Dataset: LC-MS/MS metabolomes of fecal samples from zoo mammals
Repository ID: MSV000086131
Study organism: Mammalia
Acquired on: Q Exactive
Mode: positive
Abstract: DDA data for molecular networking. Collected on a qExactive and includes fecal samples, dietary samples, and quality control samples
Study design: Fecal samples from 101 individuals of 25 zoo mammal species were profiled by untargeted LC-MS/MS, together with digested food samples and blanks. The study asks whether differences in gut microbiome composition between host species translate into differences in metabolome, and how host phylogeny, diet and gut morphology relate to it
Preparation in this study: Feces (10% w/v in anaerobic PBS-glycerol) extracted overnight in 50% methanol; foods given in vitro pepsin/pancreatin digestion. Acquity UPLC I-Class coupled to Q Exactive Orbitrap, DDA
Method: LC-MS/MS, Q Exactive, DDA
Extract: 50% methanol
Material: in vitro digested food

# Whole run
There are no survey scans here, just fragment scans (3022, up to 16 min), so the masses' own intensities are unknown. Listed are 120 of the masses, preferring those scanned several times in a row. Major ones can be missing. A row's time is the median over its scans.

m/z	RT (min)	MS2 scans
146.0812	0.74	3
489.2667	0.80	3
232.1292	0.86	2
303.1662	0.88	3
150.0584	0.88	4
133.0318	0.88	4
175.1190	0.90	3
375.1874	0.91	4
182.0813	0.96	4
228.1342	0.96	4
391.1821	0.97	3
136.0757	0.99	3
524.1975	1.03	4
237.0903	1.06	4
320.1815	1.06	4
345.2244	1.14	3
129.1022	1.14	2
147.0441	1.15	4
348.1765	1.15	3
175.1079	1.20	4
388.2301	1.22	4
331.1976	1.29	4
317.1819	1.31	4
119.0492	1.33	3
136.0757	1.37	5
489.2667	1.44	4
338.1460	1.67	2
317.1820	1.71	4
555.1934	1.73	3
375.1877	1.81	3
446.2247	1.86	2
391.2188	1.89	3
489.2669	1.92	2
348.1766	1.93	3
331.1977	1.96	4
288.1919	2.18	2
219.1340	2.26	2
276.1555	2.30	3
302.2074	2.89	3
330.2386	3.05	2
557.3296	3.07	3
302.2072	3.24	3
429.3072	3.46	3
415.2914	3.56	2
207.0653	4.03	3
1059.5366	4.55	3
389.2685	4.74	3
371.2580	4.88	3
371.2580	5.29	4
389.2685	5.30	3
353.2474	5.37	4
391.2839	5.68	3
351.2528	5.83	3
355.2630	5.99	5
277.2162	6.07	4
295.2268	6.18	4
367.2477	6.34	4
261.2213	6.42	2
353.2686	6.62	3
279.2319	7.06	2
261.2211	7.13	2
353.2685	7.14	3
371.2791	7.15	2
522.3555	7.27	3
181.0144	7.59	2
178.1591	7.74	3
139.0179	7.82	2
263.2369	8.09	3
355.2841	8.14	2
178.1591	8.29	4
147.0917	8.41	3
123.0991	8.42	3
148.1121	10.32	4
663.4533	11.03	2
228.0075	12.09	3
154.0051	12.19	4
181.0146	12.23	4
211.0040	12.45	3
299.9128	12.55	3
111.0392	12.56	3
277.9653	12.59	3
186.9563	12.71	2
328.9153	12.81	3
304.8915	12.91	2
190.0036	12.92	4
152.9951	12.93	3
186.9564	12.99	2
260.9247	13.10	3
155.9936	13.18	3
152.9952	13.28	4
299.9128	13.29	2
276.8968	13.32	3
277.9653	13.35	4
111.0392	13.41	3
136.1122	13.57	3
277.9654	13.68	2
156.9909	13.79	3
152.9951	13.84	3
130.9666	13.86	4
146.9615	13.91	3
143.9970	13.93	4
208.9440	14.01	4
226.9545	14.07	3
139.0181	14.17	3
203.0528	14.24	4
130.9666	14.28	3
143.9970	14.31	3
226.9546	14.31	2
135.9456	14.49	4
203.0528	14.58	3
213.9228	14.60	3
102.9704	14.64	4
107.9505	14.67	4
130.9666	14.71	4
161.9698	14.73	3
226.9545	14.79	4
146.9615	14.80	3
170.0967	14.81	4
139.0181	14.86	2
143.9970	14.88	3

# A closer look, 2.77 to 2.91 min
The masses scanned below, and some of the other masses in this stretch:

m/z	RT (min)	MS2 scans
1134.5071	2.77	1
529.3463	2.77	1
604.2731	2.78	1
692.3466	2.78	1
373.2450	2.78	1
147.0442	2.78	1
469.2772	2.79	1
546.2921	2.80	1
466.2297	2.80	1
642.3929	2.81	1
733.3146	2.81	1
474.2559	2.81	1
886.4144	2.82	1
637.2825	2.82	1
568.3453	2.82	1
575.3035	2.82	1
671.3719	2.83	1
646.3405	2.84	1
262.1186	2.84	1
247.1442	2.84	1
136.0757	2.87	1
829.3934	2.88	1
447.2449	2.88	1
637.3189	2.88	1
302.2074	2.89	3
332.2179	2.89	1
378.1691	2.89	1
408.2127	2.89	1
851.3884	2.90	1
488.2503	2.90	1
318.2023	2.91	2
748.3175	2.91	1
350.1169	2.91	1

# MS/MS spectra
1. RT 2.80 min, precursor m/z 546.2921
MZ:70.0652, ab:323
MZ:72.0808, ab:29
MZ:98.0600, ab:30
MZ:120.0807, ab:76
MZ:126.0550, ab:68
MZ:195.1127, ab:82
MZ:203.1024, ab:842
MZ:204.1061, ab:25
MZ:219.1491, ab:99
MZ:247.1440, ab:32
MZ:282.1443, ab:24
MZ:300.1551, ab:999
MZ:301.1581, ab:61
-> Tentative composition C27H40N5O7+. This ion alone may not settle the call. (p = 0.77).
Annotated peaks:
- 300.1551: C13H22N3O5+
- 219.1491: C13H19N2O+
- 203.1024: C8H15N2O4+
- 195.1127: C10H15N2O2+
- 126.0550: C6H8NO2+
- 120.0807: C8H10N+
- 70.0652: C4H8N+

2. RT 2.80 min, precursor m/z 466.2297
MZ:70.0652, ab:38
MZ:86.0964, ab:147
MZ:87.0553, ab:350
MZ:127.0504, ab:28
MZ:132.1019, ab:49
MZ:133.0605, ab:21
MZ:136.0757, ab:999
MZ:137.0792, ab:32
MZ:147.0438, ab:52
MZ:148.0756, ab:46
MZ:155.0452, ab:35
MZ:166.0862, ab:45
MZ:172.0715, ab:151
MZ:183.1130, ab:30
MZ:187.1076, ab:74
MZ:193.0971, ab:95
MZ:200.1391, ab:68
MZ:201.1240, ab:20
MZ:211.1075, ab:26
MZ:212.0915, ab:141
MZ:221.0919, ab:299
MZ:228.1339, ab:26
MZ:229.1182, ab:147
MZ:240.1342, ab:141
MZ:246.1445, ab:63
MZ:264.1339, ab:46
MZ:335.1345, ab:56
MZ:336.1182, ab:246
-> Likely formula C21H31N5O7 ([M+H]+, ion C21H32N5O7+). (p = 0.94).
Ranked candidates for C21H31N5O7 [M+H]+:
- 8% CC(C)CC(NC(=O)C(CC(N)=O)NC(=O)C(Cc1ccc(O)cc1)NC(=O)CN)C(=O)O (in silico)
- 3% CCC(C)C(NC(=O)C(CC(N)=O)NC(=O)C(Cc1ccc(O)cc1)NC(=O)CN)C(=O)O (in silico)
- 89% other
Annotated peaks:
- 336.1182: C15H18N3O6+
- 335.1345: C15H19N4O5+
- 264.1339: C13H18N3O3+
- 246.1445: C10H20N3O4+
- 240.1342: C11H18N3O3+
- 229.1182: C10H17N2O4+
- 221.0919: C11H13N2O3+
- 212.0915: C10H14NO4+
- 200.1391: C9H18N3O2+
- 193.0971: C10H13N2O2+
- 187.1076: C8H15N2O3+
- 172.0715: C6H10N3O3+
- 166.0862: C9H12NO2+
- 148.0756: C9H10NO+
- 147.0438: C9H7O2+
- 136.0757: C8H10NO+
- 132.1019: C6H14NO2+
- 87.0553: C3H7N2O+
- 86.0964: C5H12N+

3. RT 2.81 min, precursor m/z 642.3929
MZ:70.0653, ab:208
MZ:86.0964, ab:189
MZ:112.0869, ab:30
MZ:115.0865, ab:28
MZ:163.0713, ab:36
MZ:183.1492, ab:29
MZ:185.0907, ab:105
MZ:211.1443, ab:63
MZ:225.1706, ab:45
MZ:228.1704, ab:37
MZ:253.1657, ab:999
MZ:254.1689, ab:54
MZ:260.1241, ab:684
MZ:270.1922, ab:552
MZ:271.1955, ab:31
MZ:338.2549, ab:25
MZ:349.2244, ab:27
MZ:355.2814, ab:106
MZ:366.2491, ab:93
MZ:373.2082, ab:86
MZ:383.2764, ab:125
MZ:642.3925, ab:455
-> Fragments with one fitting formula: 86.0964 C5H12N+, 70.0653 C4H8N+. Possible markers: 86.0964 (leucine or isoleucine immonium), 70.0653 (proline immonium).

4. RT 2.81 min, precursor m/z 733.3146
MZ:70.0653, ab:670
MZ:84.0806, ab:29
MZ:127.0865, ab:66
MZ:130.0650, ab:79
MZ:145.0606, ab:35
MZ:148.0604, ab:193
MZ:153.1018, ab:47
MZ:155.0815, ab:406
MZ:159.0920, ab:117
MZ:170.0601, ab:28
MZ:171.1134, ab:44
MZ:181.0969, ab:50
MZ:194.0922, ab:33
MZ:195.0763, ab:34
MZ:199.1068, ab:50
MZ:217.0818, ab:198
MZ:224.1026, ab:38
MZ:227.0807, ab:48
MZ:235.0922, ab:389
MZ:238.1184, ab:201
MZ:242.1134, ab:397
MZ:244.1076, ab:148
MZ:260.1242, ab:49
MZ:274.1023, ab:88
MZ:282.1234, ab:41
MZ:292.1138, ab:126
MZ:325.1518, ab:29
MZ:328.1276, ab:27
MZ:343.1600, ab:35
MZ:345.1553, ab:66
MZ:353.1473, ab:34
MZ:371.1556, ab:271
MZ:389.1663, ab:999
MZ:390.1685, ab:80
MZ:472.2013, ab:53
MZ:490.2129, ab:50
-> Fragments with one fitting formula: 159.0920 C10H11N2+, 155.0815 C7H11N2O2+, 148.0604 C5H10NO4+, 130.0650 C9H8N+, 127.0865 C6H11N2O+, 70.0653 C4H8N+. Possible markers: 70.0653 (proline immonium).

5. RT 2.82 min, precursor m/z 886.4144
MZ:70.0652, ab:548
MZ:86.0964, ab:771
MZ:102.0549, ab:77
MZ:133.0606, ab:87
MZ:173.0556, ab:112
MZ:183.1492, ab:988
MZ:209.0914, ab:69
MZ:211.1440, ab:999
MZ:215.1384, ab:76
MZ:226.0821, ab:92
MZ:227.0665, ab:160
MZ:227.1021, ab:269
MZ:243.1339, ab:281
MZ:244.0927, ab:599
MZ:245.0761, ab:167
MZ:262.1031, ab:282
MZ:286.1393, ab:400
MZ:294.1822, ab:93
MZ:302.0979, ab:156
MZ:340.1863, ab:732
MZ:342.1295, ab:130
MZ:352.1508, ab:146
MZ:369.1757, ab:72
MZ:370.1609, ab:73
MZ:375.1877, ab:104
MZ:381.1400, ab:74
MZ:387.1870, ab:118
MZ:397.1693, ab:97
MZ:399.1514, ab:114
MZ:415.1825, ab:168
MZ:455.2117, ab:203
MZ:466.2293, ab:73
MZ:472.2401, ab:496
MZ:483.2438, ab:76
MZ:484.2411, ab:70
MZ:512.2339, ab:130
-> Likely formula C37H59N9O16 ([M+H]+, ion C37H60N9O16+). (p = 0.92).
Annotated peaks:
- 370.1609: C16H24N3O7+
- 342.1295: C14H20N3O7+
- 340.1863: C16H26N3O5+
- 302.0979: C11H16N3O7+
- 286.1393: C12H20N3O5+
- 262.1031: C9H16N3O6+
- 245.0761: C9H13N2O6+
- 244.0927: C9H14N3O5+
- 243.1339: C11H19N2O4+
- 227.1021: C10H15N2O4+
- 227.0665: C9H11N2O5+
- 226.0821: C9H12N3O4+
- 215.1384: C10H19N2O3+
- 211.1440: C11H19N2O2+
- 209.0914: C10H13N2O3+
- 183.1492: C10H19N2O+
- 173.0556: C6H9N2O4+
- 133.0606: C4H9N2O3+
- 102.0549: C4H8NO2+
- 86.0964: C5H12N+
- 70.0652: C4H8N+

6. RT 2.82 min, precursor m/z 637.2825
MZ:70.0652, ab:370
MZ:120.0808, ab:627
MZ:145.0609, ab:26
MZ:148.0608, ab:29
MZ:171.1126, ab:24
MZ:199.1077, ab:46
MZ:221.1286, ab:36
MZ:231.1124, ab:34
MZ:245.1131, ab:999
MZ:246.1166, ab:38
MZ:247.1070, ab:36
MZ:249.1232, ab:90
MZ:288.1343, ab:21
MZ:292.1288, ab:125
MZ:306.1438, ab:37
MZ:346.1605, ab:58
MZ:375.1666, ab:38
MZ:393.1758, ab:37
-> Likely formula C28H40N6O11 ([M+H]+, ion C28H41N6O11+). (p = 0.79).
Ranked candidates for C28H40N6O11 [M+H]+:
- 11% CC(O)C(NC(=O)C(Cc1ccccc1)NC(=O)CNC(=O)C(N)CO)C(=O)NC(CCC(=O)O)C(=O)N1CCCC1C(=O)O (in silico)
- 89% other
Annotated peaks:
- 346.1605: C14H24N3O7+
- 292.1288: C14H18N3O4+
- 249.1232: C13H17N2O3+
- 245.1131: C10H17N2O5+
- 199.1077: C9H15N2O3+
- 120.0808: C8H10N+
- 70.0652: C4H8N+

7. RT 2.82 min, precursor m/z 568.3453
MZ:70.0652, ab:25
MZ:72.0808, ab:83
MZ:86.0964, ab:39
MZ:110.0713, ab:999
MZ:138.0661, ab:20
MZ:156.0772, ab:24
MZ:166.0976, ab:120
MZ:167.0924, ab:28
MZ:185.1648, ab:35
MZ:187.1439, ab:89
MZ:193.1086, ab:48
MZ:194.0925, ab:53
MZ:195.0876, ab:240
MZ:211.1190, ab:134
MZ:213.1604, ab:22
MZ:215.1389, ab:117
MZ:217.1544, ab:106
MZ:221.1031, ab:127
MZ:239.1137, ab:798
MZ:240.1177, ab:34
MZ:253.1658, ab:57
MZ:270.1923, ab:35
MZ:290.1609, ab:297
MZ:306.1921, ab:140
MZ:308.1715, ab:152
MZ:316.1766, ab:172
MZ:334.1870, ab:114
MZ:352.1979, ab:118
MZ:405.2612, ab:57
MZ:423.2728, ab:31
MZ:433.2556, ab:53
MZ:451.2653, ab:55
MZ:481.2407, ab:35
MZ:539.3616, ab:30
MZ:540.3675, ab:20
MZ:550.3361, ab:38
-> Tentative composition C26H46N7O7+. (p = 0.80).
Ranked candidates for C26H45N7O7 [M+H]+:
- 9% CCC(C)C(NC(=O)C(NC(=O)C(NC(=O)C(NC(=O)C(N)Cc1cnc[nH]1)C(C)O)C(C)C)C(C)C)C(=O)O (in silico)
- 4% CC(C)CC(NC(=O)C(NC(=O)C(Cc1cnc[nH]1)NC(=O)C(N)C(C)O)C(C)C)C(=O)NC(C(=O)O)C(C)C (in silico)
- 3% CCC(C)C(NC(=O)C(N)C(C)C)C(=O)NC(C(=O)NC(Cc1cnc[nH]1)C(=O)NC(C(=O)O)C(C)C)C(C)O (in silico)
- 3% CC(C)CC(NC(=O)C(N)C(C)C)C(=O)NC(C(=O)NC(Cc1cnc[nH]1)C(=O)NC(C(=O)O)C(C)O)C(C)C (in silico)
- 81% other
Annotated peaks:
- 451.2653: C21H35N6O5+
- 433.2556: C21H33N6O4+
- 405.2612: C20H33N6O3+
- 352.1979: C16H26N5O4+
- 316.1766: C16H22N5O2+
- 308.1715: C14H22N5O3+
- 290.1609: C14H20N5O2+
- 253.1658: C12H21N4O2+
- 239.1137: C10H15N4O3+
- 221.1031: C10H13N4O2+
- 217.1544: C10H21N2O3+
- 215.1389: C10H19N2O3+
- 211.1190: C9H15N4O2+
- 195.0876: C8H11N4O2+
- 194.0925: C9H12N3O2+
- 193.1086: C9H13N4O+
- 187.1439: C9H19N2O2+
- 166.0976: C8H12N3O+
- 110.0713: C5H8N3+
- 72.0808: C4H10N+

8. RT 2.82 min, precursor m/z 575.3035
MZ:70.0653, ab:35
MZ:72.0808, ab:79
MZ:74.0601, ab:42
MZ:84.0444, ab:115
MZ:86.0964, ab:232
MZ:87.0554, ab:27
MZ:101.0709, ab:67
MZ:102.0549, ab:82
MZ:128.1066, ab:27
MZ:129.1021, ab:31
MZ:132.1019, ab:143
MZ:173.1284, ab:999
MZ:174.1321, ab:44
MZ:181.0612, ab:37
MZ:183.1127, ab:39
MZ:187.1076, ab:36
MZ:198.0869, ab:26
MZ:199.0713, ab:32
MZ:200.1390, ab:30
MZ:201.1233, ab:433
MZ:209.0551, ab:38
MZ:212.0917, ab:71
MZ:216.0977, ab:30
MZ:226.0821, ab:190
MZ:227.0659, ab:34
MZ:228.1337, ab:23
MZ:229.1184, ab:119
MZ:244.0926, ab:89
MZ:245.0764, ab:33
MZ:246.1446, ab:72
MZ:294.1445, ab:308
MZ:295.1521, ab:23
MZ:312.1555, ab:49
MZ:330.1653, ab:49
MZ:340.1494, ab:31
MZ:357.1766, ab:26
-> Tentative composition C24H43N6O10+. (p = 0.55).
Annotated peaks:
- 330.1653: C14H24N3O6+
- 312.1555: C14H22N3O5+
- 294.1445: C14H20N3O4+
- 246.1446: C10H20N3O4+
- 244.0926: C9H14N3O5+
- 229.1184: C10H17N2O4+
- 226.0821: C9H12N3O4+
- 212.0917: C10H14NO4+
- 201.1233: C9H17N2O3+
- 173.1284: C8H17N2O2+
- 132.1019: C6H14NO2+
- 102.0549: C4H8NO2+
- 101.0709: C4H9N2O+
- 86.0964: C5H12N+
- 84.0444: C4H6NO+
- 74.0601: C3H8NO+
- 72.0808: C4H10N+

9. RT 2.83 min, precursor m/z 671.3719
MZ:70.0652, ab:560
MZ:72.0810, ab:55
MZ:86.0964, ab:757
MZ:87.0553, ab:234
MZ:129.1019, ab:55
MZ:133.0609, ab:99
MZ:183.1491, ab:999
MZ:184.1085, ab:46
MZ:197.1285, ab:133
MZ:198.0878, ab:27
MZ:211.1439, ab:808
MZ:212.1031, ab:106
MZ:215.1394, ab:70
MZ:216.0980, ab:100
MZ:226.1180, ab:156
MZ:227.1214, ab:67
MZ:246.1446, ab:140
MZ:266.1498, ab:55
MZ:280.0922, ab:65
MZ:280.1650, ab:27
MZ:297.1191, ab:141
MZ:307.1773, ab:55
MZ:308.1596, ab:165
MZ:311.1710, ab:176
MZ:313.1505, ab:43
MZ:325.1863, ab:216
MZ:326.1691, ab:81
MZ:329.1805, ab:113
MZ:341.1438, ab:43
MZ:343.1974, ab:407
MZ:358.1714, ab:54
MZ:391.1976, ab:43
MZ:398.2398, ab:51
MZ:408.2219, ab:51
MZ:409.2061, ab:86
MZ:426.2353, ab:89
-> Tentative composition C29H51N8O10+. (p = 0.56).
Annotated peaks:
- 426.2353: C19H32N5O6+
- 409.2061: C18H33O10+
- 408.2219: C18H34NO9+
- 398.2398: C18H32N5O5+
- 391.1976: C19H27N4O5+
- 343.1974: C15H27N4O5+
- 341.1438: C13H25O10+
- 329.1805: C13H29O9+
- 313.1505: C13H21N4O5+
- 308.1596: C15H22N3O4+
- 307.1773: C15H23N4O3+
- 297.1191: C12H17N4O5+
- 280.0922: C12H14N3O5+
- 266.1498: C13H20N3O3+
- 246.1446: C10H20N3O4+
- 226.1180: C10H16N3O3+
- 216.0980: C8H14N3O4+
- 215.1394: C10H19N2O3+
- 212.1031: C9H14N3O3+
- 211.1439: C11H19N2O2+
- 197.1285: C10H17N2O2+
- 184.1085: C8H14N3O2+
- 183.1491: C10H19N2O+
- 133.0609: C4H9N2O3+
- 129.1019: C6H13N2O+
- 87.0553: C3H7N2O+
- 86.0964: C5H12N+
- 72.0810: C4H10N+
- 70.0652: C4H8N+

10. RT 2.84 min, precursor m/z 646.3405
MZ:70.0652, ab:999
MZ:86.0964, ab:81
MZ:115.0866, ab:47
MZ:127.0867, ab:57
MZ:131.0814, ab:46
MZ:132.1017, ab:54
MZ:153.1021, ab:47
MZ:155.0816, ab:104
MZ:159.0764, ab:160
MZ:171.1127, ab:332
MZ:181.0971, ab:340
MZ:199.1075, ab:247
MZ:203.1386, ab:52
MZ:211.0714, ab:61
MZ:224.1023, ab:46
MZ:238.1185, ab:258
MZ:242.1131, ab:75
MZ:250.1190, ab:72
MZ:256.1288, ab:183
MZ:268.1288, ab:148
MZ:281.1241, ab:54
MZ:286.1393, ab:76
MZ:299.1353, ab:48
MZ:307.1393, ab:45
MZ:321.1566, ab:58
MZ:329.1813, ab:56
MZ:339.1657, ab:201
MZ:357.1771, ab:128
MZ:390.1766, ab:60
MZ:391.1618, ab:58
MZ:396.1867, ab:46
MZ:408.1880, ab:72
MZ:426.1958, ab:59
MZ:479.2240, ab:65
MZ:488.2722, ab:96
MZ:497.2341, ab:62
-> Fragments with one fitting formula: 171.1127 C8H15N2O2+, 159.0764 C6H11N2O3+, 155.0816 C7H11N2O2+, 132.1017 C6H14NO2+, 127.0867 C6H11N2O+, 86.0964 C5H12N+, 70.0652 C4H8N+. Possible markers: 70.0652 (proline immonium). Formula candidates: C27H48N7O11+, score 0.18.

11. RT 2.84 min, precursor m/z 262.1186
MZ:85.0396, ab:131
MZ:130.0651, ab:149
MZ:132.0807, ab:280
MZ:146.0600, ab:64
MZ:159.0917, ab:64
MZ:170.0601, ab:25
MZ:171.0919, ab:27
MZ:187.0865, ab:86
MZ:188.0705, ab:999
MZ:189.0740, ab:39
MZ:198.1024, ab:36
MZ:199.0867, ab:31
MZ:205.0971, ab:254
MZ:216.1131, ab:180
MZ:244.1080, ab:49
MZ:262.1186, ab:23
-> [M+H]+ of C13H15N3O3; a weak lead is Glycyl-tryptophan, NCC(=O)NC(Cc1c[nH]c2ccccc12)C(=O)O or something close to it. (p = 0.68). Class: Carboxylic acids and derivatives.
Annotated peaks:
- 262.1186: C13H16N3O3+ (precursor)
- 244.1080: C13H14N3O2+ (H2O lost)
- 216.1131: C12H14N3O+ (CH2O2 lost)
- 205.0971: C11H13N2O2+ (C2H3NO lost)
- 188.0705: C11H10NO2+ (C2H6N2O lost)
- 187.0865: C11H11N2O+ (C2H5NO2 lost)
- 159.0917: C10H11N2+
- 146.0600: C9H8NO+
- 132.0807: C9H10N+
- 130.0651: C9H8N+
- 85.0396: C3H5N2O+

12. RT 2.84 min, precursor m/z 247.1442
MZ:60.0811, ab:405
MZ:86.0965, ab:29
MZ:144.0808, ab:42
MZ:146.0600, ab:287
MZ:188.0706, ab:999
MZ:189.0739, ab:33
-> Composition C14H19N2O2+; not identified further. (p = 1.00). Class: Carboxylic acids and derivatives.
Annotated peaks:
- 188.0706: C11H10NO2+ (C3H9N lost)
- 146.0600: C9H8NO+
- 144.0808: C10H10N+
- 60.0811: C3H10N+

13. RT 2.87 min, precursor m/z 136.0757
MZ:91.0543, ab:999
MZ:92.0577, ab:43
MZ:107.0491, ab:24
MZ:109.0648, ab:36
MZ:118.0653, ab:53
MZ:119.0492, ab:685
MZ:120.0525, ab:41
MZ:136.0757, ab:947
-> Composition C8H10NO+; not identified further. (p = 1.00).
Annotated peaks:
- 136.0757: C8H10NO+ (precursor)
- 119.0492: C8H7O+ (NH3 lost)
- 118.0653: C8H8N+ (H2O lost)
- 91.0543: C7H7+ (CH3NO lost)

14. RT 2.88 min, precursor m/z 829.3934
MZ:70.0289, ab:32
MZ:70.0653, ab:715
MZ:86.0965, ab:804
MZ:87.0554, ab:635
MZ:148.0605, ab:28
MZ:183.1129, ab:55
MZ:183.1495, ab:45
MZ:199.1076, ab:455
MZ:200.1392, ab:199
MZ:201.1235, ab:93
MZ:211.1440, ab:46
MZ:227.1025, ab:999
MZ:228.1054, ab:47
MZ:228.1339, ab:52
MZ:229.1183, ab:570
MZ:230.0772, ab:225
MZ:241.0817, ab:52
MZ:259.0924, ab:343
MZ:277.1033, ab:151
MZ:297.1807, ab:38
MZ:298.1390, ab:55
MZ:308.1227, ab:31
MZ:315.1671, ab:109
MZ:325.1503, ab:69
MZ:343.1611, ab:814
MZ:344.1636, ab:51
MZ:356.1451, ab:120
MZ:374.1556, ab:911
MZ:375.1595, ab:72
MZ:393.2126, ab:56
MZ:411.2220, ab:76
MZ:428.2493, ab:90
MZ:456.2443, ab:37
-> Fragments with one fitting formula: 87.0554 C3H7N2O+, 86.0965 C5H12N+, 70.0653 C4H8N+. Possible markers: 86.0965 (leucine or isoleucine immonium), 70.0653 (proline immonium).

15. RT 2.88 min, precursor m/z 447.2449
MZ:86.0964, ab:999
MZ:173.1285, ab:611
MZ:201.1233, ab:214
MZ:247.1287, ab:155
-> Likely formula C19H34N4O8 ([M+H]+, ion C19H35N4O8+). (p = 1.00).
Annotated peaks:
- 247.1287: C10H19N2O5+
- 201.1233: C9H17N2O3+
- 173.1285: C8H17N2O2+
- 86.0964: C5H12N+

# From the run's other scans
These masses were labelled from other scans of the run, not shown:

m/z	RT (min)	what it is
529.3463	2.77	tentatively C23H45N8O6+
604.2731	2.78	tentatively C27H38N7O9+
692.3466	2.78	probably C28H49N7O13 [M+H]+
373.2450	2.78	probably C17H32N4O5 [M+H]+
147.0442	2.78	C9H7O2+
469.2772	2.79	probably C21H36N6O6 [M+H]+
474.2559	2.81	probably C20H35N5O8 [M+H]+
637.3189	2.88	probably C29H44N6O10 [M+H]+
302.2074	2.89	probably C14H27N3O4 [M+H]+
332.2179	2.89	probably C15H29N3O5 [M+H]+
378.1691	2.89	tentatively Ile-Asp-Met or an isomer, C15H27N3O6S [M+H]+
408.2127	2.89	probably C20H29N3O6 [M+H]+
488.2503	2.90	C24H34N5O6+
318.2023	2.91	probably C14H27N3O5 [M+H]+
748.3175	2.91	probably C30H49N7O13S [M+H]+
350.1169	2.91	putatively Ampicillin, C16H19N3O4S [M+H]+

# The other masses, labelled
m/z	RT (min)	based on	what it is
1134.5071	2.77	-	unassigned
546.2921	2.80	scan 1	tentatively C27H40N5O7+
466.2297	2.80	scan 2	probably C21H31N5O7 [M+H]+
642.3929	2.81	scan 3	unassigned
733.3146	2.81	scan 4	unassigned
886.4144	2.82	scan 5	probably C37H59N9O16 [M+H]+
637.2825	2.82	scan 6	probably C28H40N6O11 [M+H]+
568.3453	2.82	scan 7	tentatively C26H46N7O7+
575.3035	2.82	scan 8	tentatively C24H43N6O10+
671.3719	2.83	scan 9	tentatively C29H51N8O10+
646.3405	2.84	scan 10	unassigned
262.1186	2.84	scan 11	tentatively Glycyl-tryptophan or an isomer, C13H15N3O3 [M+H]+
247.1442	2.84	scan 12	C14H19N2O2+
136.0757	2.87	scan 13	C8H10NO+
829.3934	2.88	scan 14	unassigned
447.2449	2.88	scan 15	probably C19H34N4O8 [M+H]+
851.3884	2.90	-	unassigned